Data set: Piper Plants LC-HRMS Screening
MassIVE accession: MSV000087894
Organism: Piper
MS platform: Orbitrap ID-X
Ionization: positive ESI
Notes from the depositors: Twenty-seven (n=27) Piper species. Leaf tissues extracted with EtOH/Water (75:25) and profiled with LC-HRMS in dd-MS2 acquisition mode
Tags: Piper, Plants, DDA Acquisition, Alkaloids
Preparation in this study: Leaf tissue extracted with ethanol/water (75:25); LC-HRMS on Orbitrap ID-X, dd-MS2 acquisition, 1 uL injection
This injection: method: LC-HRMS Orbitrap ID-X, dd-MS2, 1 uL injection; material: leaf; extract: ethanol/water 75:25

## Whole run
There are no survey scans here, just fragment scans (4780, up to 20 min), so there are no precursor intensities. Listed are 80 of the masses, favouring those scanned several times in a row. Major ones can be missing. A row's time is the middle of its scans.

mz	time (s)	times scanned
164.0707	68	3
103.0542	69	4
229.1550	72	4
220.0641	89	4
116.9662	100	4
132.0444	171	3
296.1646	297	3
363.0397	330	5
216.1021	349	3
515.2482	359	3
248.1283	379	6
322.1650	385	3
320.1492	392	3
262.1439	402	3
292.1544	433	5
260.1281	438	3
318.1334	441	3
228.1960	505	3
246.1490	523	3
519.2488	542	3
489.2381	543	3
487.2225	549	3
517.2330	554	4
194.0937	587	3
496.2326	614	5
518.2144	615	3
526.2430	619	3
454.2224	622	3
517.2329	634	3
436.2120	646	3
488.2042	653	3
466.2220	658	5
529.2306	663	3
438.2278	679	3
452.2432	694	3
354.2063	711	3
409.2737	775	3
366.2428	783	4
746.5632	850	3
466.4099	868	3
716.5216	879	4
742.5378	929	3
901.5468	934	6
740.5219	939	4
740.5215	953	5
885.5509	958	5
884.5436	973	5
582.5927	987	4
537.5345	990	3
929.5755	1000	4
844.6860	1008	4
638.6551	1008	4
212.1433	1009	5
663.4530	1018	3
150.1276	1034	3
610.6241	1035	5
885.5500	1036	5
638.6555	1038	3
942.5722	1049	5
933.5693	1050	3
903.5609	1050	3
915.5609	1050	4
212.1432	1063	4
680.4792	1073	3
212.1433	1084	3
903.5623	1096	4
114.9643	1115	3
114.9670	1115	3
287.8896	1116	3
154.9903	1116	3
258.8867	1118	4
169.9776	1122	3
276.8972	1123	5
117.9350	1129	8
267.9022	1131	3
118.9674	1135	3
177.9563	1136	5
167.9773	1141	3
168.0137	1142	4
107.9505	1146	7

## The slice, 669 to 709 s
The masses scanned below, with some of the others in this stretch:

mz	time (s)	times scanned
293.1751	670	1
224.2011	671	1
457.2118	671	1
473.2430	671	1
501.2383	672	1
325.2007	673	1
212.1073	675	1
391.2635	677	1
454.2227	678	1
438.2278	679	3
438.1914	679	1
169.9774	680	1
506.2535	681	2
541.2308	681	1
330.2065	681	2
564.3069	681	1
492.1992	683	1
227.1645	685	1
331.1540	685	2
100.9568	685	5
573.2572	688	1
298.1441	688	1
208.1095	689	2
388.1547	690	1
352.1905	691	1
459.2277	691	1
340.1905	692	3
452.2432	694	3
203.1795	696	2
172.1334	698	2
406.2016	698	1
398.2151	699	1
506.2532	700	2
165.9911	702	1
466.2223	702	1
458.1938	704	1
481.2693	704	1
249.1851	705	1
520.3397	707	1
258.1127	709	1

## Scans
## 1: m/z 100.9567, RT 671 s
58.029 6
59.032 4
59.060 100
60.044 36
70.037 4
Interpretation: No formula scored well. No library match.

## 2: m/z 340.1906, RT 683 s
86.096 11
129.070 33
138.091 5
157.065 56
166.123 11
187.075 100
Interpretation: Composition C21H26NO3+; not identified further. Class: Benzodioxoles.
Peak formulas, by exact mass:
m/z 187.075 C12H11O2+ (C9H15NO lost)
m/z 166.123 C10H16NO+ (C11H10O2 lost)
m/z 157.065 C11H9O+ (C10H17NO2 lost)
m/z 138.091 C8H12NO+
m/z 129.070 C10H9+
m/z 86.096 C5H12N+

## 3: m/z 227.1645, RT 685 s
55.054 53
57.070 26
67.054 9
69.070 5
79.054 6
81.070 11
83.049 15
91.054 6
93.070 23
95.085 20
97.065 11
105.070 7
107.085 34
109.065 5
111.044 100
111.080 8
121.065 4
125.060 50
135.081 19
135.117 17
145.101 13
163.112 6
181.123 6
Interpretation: Ion C13H23O3+, likely [M+H]+ of C13H22O3; structure open.
Peak formulas, by exact mass:
m/z 181.123 C11H17O2+ (C2H6O lost)
m/z 163.112 C11H15O+
m/z 145.101 C11H13+
m/z 135.117 C10H15+ (C3H8O3 lost)
m/z 125.060 C7H9O2+ (C6H14O lost)
m/z 121.065 C8H9O+
m/z 111.080 C7H11O+ (C6H12O2 lost)
m/z 111.044 C6H7O2+ (C7H16O lost)
m/z 109.065 C7H9O+ (C6H14O2 lost)
m/z 107.085 C8H11+ (C5H12O3 lost)
m/z 105.070 C8H9+
m/z 97.065 C6H9O+ (C7H14O2 lost)
m/z 95.085 C7H11+ (C6H12O3 lost)
m/z 93.070 C7H9+ (C6H14O3 lost)
m/z 91.054 C7H7+
m/z 83.049 C5H7O+ (C8H16O2 lost)
m/z 81.070 C6H9+ (C7H14O3 lost)
m/z 79.054 C6H7+ (C7H16O3 lost)
m/z 69.070 C5H9+ (C8H14O3 lost)
m/z 67.054 C5H7+ (C8H16O3 lost)
m/z 57.070 C4H9+ (C9H14O3 lost)
m/z 55.054 C4H7+ (C9H16O3 lost)

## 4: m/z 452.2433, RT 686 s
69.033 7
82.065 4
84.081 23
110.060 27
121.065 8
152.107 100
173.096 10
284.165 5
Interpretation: Best ion formula, uncertain: C27H34NO5+.
Peak formulas, by exact mass:
m/z 284.165 C18H22NO2+ (C9H12O3 lost)
m/z 173.096 C12H13O+
m/z 152.107 C9H14NO+
m/z 121.065 C8H9O+
m/z 110.060 C6H8NO+
m/z 84.081 C5H10N+
m/z 82.065 C5H8N+
m/z 69.033 C4H5O+

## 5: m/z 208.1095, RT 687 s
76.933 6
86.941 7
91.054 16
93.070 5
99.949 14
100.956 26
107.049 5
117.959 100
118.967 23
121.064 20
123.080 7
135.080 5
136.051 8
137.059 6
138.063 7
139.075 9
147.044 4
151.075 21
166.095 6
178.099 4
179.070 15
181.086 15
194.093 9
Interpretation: Fragments with one fitting formula: 135.080 C9H11O+, 121.064 C8H9O+, 107.049 C7H7O+, 91.054 C7H7+. Commonly read as 91.054 (benzyl or tropylium), though other structures fit. No formula scored well. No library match.

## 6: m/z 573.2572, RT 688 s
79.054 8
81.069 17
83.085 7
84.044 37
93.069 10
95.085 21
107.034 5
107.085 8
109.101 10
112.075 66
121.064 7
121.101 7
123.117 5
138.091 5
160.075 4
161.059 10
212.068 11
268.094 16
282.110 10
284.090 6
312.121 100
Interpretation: Fragments with one fitting formula: 138.091 C8H12NO+, 123.117 C9H15+, 121.101 C9H13+, 121.064 C8H9O+, 112.075 C6H10NO+, 109.101 C8H13+, 107.085 C8H11+, 95.085 C7H11+, 93.069 C7H9+, 84.044 C4H6NO+, 83.085 C6H11+, 81.069 C6H9+, 79.054 C6H7+. Commonly read as 84.044 (glutamate or glutamine fragment), though other structures fit. Ranked ion formulas (unconfirmed): C31H38N2NaO7+ 0.13. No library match.

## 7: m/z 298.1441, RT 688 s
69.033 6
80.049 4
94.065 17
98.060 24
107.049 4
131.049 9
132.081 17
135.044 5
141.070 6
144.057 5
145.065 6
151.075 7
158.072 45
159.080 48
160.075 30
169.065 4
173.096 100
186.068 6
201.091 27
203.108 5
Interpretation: Composition C18H20NO3+; not identified further.
Peak formulas, by exact mass:
m/z 201.091 C13H13O2+ (C5H7NO lost)
m/z 173.096 C12H13O+ (C6H7NO2 lost)
m/z 169.065 C12H9O+ (C6H11NO2 lost)
m/z 160.075 C10H10NO+ (C8H10O2 lost)
m/z 159.080 C11H11O+ (C7H9NO2 lost)
m/z 158.072 C11H10O+•
m/z 151.075 C9H11O2+ (C9H9NO lost)
m/z 145.065 C10H9O+ (C8H11NO2 lost)
m/z 141.070 C11H9+ (C7H11NO3 lost)
m/z 135.044 C8H7O2+ (C10H13NO lost)
m/z 132.081 C9H10N+ (C9H10O3 lost)
m/z 131.049 C9H7O+ (C9H13NO2 lost)
m/z 107.049 C7H7O+ (C11H13NO2 lost)
m/z 98.060 C5H8NO+
m/z 94.065 C6H8N+
m/z 80.049 C5H6N+
m/z 69.033 C4H5O+

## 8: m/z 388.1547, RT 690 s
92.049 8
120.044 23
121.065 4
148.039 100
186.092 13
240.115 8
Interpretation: Ranked ion formulas (unconfirmed): C24H22NO4+ 0.90. Assuming C24H22NO4+: fragments: 186.092 C12H12NO+, 148.039 C8H6NO2+, 121.065 C8H9O+, 120.044 C7H6NO+, 92.049 C6H6N+. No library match.

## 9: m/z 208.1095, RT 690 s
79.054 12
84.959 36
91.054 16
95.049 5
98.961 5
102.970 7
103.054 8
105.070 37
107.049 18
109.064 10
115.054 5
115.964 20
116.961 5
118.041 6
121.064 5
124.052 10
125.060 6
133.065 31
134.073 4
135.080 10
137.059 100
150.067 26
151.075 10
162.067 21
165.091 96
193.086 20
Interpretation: [M]+ of C12H16O3. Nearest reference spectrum alpha-Asarone, CC=Cc1cc(OC)c(OC)cc1OC; the fit is partial, so an isomer is as likely. Belongs to Phenol ethers.
Peak formulas, by exact mass:
m/z 193.086 C11H13O3+ (CH3 lost)
m/z 165.091 C10H13O2+ (C2H3O lost)
m/z 162.067 C10H10O2+•
m/z 151.075 C9H11O2+ (C3H5O lost)
m/z 150.067 C9H10O2+•
m/z 137.059 C8H9O2+ (C4H7O lost)
m/z 135.080 C9H11O+ (C3H5O2 lost)
m/z 133.065 C9H9O+ (C3H7O2 lost)
m/z 125.060 C7H9O2+ (C5H7O lost)
m/z 124.052 C7H8O2+•
m/z 115.054 C9H7+
m/z 109.064 C7H9O+ (C5H7O2 lost)
m/z 107.049 C7H7O+ (C5H9O2 lost)
m/z 105.070 C8H9+ (C4H7O3 lost)
m/z 91.054 C7H7+ (C5H9O3 lost)

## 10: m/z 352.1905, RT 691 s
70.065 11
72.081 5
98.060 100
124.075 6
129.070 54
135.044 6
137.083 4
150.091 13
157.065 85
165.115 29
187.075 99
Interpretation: Composition C22H26NO3+; not identified further. Class: Benzodioxoles.
Peak formulas, by exact mass:
m/z 187.075 C12H11O2+ (C10H15NO lost)
m/z 165.115 C10H15NO+•
m/z 157.065 C11H9O+ (C11H17NO2 lost)
m/z 150.091 C9H12NO+
m/z 135.044 C8H7O2+
m/z 129.070 C10H9+
m/z 124.075 C7H10NO+
m/z 98.060 C5H8NO+
m/z 72.081 C4H10N+
m/z 70.065 C4H8N+

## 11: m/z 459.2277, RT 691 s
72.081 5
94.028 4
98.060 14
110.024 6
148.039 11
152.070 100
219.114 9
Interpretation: Ion C28H31N2O4+, likely [2M+H]+ of C14H15NO2; structure open. Class: Cinnamic acids and derivatives. Another ion of the same compound would help confirm this.
Peak formulas, by exact mass:
m/z 152.070 C8H10NO2+
m/z 148.039 C8H6NO2+
m/z 110.024 C5H4NO2+
m/z 98.060 C5H8NO+
m/z 94.028 C5H4NO+
m/z 72.081 C4H10N+

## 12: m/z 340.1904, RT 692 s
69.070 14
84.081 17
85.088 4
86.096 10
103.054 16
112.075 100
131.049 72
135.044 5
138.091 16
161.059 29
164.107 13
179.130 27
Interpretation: Composition C21H26NO3+; not identified further. Class: Benzodioxoles.
Peak formulas, by exact mass:
m/z 179.130 C11H17NO+•
m/z 164.107 C10H14NO+ (C11H12O2 lost)
m/z 161.059 C10H9O2+ (C11H17NO lost)
m/z 138.091 C8H12NO+
m/z 135.044 C8H7O2+
m/z 131.049 C9H7O+
m/z 112.075 C6H10NO+
m/z 103.054 C8H7+
m/z 86.096 C5H12N+
m/z 84.081 C5H10N+
m/z 69.070 C5H9+

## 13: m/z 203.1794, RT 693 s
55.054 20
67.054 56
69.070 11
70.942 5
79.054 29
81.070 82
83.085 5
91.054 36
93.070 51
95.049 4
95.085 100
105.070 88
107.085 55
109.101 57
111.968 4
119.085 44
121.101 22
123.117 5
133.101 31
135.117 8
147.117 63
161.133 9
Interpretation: Composition C15H23+; not identified further.
Peak formulas, by exact mass:
m/z 161.133 C12H17+ (C3H6 lost)
m/z 147.117 C11H15+ (C4H8 lost)
m/z 135.117 C10H15+ (C5H8 lost)
m/z 133.101 C10H13+ (C5H10 lost)
m/z 123.117 C9H15+ (C6H8 lost)
m/z 121.101 C9H13+ (C6H10 lost)
m/z 119.085 C9H11+ (C6H12 lost)
m/z 109.101 C8H13+ (C7H10 lost)
m/z 107.085 C8H11+ (C7H12 lost)
m/z 105.070 C8H9+ (C7H14 lost)
m/z 95.085 C7H11+ (C8H12 lost)
m/z 93.070 C7H9+ (C8H14 lost)
m/z 91.054 C7H7+ (C8H16 lost)
m/z 83.085 C6H11+ (C9H12 lost)
m/z 81.070 C6H9+ (C9H14 lost)
m/z 79.054 C6H7+ (C9H16 lost)
m/z 69.070 C5H9+ (C10H14 lost)
m/z 67.054 C5H7+ (C10H16 lost)
m/z 55.054 C4H7+ (C11H16 lost)

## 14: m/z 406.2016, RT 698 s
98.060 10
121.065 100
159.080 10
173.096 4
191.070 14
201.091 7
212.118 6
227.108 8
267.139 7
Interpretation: Fragments with one fitting formula: 121.065 C8H9O+, 98.060 C5H8NO+. No formula scored well. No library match.

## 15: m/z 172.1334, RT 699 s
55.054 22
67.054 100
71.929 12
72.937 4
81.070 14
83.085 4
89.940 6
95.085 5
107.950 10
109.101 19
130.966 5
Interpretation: Composition C9H18NO2+; not identified further.
Peak formulas, by exact mass:
m/z 109.101 C8H13+ (CH5NO2 lost)
m/z 95.085 C7H11+ (C2H7NO2 lost)
m/z 83.085 C6H11+ (C3H7NO2 lost)
m/z 81.070 C6H9+ (C3H9NO2 lost)
m/z 67.054 C5H7+ (C4H11NO2 lost)
m/z 55.054 C4H7+ (C5H11NO2 lost)

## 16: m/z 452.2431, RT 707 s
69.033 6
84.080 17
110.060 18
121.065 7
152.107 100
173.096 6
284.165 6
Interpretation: Best ion formula, uncertain: C27H34NO5+.
Peak formulas, by exact mass:
m/z 173.096 C12H13O+
m/z 152.107 C9H14NO+
m/z 121.065 C8H9O+
m/z 110.060 C6H8NO+
m/z 84.080 C5H10N+
m/z 69.033 C4H5O+

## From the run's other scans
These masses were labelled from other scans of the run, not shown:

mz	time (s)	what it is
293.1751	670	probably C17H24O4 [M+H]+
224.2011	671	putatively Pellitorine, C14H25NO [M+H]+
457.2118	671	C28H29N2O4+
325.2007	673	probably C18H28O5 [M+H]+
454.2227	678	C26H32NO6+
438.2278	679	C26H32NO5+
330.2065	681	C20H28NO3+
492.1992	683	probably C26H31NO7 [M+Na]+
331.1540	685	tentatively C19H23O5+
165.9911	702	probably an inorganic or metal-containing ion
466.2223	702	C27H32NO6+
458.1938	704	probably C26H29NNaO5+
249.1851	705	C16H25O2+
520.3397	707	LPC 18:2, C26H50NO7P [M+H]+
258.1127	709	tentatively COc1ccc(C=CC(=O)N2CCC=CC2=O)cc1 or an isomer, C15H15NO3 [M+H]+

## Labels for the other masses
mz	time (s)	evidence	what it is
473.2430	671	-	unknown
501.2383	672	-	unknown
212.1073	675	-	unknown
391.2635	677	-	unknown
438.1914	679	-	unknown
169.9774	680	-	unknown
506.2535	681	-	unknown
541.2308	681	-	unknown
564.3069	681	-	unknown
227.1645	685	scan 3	probably C13H22O3 [M+H]+
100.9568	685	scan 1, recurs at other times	unknown (perhaps background, or a peak's tail)
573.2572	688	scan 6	unknown
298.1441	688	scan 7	C18H20NO3+
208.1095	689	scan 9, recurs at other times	tentatively alpha-Asarone or an isomer, C12H16O3 [M]+ (perhaps background, or a peak's tail)
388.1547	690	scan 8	unknown
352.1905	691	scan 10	C22H26NO3+
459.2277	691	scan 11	probably C14H15NO2 [2M+H]+
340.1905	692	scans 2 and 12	C21H26NO3+
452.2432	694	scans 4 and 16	tentatively C27H34NO5+
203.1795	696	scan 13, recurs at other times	C15H23+ (perhaps background, or a peak's tail)
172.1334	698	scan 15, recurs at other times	C9H18NO2+ (perhaps background, or a peak's tail)
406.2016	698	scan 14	unknown
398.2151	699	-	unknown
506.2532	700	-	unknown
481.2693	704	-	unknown